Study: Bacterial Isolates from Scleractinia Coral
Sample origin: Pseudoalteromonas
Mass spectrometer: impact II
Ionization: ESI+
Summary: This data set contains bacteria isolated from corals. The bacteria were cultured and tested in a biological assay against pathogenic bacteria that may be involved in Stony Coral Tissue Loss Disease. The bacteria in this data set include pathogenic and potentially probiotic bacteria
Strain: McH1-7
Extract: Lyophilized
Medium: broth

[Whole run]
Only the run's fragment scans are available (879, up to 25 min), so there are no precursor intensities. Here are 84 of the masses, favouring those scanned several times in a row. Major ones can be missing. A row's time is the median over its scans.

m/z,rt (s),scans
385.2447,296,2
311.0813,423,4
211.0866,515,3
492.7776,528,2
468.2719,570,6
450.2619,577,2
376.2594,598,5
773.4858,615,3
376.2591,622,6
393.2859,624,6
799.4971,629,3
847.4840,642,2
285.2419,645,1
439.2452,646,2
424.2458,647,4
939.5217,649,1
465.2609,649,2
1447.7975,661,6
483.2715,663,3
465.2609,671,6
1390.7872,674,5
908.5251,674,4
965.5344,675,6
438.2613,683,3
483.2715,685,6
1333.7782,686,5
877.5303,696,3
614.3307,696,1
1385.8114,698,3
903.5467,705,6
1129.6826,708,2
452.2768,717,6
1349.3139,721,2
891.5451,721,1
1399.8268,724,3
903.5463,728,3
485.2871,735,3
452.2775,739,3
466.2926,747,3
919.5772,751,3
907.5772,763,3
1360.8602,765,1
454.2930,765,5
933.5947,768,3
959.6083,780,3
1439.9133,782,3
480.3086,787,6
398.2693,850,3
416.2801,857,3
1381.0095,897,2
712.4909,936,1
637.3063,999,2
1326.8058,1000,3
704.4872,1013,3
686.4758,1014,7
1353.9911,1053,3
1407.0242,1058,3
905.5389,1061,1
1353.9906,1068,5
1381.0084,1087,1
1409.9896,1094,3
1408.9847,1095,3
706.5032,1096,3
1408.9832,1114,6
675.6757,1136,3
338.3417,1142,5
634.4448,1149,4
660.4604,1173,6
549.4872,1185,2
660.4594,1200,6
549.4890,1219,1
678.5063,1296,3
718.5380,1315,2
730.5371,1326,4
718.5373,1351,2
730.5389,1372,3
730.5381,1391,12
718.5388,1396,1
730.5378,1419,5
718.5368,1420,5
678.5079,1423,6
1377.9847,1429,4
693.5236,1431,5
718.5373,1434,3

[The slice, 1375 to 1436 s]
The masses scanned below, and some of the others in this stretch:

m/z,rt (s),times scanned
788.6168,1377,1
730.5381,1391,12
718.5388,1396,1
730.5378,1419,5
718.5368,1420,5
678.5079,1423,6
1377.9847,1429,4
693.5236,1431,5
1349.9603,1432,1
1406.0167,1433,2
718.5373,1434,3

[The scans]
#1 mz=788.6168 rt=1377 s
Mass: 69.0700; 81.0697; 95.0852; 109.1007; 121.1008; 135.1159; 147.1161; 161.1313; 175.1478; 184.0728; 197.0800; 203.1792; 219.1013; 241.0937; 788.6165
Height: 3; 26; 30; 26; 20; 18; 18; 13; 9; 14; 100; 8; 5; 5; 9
Low-mass fragments fit 121.1008 C9H13+, 109.1007 C8H13+, 95.0852 C7H11+, 81.0697 C6H9+. Formula: undetermined. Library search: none.

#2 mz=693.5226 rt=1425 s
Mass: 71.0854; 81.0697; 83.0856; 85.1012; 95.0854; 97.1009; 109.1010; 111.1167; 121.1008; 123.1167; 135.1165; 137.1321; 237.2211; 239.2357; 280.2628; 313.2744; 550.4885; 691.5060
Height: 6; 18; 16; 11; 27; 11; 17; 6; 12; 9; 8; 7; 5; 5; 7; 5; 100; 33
Low-mass fragments fit 137.1321 C10H17+, 123.1167 C9H15+, 121.1008 C9H13+, 111.1167 C8H15+, 109.1010 C8H13+, 97.1009 C7H13+, 95.0854 C7H11+, 85.1012 C6H13+, 83.0856 C6H11+, 81.0697 C6H9+, 71.0854 C5H11+. Formula: undetermined. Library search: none.

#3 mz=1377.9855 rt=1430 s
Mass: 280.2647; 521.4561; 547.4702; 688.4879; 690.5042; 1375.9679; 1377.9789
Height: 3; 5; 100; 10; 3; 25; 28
Ion formula C72H144N2NaO16P2+; adduct and structure open. Another ion of the same compound would help confirm this. Some main peaks are unassigned, so the spectrum may be mixed.

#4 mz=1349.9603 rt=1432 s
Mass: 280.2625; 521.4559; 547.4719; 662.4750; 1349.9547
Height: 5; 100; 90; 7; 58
Tentative composition C70H140N2NaO16P2+. Another ion of the same compound would help confirm this. Some main peaks are unassigned, so the spectrum may be mixed.

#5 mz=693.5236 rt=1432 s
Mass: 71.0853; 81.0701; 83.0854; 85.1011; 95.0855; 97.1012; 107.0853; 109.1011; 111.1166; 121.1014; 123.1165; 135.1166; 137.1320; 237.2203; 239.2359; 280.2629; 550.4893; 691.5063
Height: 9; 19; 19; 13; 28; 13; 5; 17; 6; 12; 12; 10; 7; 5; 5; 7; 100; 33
Low-mass fragments fit 137.1320 C10H17+, 123.1165 C9H15+, 121.1014 C9H13+, 111.1166 C8H15+, 109.1011 C8H13+, 97.1012 C7H13+, 95.0855 C7H11+, 85.1011 C6H13+, 83.0854 C6H11+, 81.0701 C6H9+, 71.0853 C5H11+. Formula: undetermined. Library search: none.

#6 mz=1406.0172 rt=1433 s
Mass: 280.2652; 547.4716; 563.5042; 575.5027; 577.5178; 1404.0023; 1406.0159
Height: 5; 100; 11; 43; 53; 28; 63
Tentative composition C74H148N2NaO16P2+. Another ion of the same compound would help confirm this. Some main peaks are unassigned, so the spectrum may be mixed.

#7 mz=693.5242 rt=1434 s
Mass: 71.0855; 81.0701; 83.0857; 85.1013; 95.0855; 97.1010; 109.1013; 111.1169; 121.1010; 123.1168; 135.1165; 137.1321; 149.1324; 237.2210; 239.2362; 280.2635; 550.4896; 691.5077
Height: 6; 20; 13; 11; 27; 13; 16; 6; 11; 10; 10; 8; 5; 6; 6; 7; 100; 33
Low-mass fragments fit 137.1321 C10H17+, 123.1168 C9H15+, 121.1010 C9H13+, 111.1169 C8H15+, 109.1013 C8H13+, 97.1010 C7H13+, 95.0855 C7H11+, 85.1013 C6H13+, 83.0857 C6H11+, 81.0701 C6H9+, 71.0855 C5H11+. Formula: undetermined. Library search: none.

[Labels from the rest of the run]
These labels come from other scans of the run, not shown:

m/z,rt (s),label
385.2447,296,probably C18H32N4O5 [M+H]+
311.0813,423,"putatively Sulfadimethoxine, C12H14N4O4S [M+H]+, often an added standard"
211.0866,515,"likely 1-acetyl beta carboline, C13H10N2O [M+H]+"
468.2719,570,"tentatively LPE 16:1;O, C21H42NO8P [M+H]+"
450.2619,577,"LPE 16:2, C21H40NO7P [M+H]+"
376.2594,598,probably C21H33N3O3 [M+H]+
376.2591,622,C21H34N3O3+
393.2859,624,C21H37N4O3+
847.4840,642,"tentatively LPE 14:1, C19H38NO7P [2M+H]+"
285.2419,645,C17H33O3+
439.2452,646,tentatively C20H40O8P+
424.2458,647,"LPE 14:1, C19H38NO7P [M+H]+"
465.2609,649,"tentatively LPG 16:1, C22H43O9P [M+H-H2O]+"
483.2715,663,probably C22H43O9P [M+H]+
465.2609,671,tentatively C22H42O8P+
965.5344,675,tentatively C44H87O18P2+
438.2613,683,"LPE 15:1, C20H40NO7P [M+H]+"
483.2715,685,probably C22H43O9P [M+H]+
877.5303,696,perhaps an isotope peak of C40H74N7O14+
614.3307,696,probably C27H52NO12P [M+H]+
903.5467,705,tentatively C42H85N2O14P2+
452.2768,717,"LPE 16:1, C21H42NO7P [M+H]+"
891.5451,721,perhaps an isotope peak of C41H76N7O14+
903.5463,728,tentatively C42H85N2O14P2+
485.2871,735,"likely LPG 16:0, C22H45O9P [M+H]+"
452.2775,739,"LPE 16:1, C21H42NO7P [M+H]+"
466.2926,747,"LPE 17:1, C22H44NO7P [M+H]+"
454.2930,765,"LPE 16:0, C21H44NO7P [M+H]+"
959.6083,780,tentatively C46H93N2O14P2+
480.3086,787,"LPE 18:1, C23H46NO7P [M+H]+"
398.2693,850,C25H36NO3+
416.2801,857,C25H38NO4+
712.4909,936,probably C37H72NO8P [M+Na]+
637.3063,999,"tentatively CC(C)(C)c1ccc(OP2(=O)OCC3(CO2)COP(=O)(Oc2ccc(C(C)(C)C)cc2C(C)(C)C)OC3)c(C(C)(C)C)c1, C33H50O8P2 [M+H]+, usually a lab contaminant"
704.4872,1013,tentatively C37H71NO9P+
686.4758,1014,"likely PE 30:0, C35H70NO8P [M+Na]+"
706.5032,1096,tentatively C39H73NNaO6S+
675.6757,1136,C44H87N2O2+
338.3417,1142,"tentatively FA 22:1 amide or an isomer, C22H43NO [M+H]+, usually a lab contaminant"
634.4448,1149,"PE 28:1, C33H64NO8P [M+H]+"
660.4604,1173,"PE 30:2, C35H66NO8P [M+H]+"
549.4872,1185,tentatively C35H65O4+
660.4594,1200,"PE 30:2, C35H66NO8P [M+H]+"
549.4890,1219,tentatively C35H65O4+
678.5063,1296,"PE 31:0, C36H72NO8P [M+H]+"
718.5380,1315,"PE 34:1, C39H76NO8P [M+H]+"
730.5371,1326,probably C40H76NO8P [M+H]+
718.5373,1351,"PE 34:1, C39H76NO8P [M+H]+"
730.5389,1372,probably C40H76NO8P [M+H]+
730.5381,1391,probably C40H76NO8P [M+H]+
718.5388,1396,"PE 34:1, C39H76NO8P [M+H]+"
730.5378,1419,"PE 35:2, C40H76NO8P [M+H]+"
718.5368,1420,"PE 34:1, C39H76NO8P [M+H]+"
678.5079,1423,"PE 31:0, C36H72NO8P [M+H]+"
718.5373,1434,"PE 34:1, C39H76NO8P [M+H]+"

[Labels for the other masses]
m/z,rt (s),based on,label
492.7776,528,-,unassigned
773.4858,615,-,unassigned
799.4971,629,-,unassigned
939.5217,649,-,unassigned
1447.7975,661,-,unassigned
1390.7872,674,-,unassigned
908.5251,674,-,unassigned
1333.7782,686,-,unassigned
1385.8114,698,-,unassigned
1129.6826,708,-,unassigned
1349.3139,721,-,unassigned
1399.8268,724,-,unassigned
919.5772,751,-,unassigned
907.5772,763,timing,probably [2M+H]+ of the molecule that gives 454.2930 (LPE 16:0)
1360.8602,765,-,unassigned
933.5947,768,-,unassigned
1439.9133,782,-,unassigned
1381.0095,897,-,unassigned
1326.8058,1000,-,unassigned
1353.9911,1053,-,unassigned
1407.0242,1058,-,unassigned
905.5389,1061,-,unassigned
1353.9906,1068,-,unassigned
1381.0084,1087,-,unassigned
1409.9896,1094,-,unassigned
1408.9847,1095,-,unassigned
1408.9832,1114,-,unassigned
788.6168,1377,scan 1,unassigned
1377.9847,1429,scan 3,probably C72H144N2NaO16P2+ (the spectrum may be mixed)
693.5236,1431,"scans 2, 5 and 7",unassigned
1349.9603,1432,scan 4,tentatively C70H140N2NaO16P2+ (the spectrum may be mixed)
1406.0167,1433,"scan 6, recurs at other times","tentatively C74H148N2NaO16P2+ (the spectrum may be mixed) (perhaps background, or a peak's tail)"

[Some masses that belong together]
- At 765 s, 2 masses probably come from one molecule, LPE 16:0 (C21H44NO7P): 454.2930 [M+H]+ and 907.5772 [2M+H]+.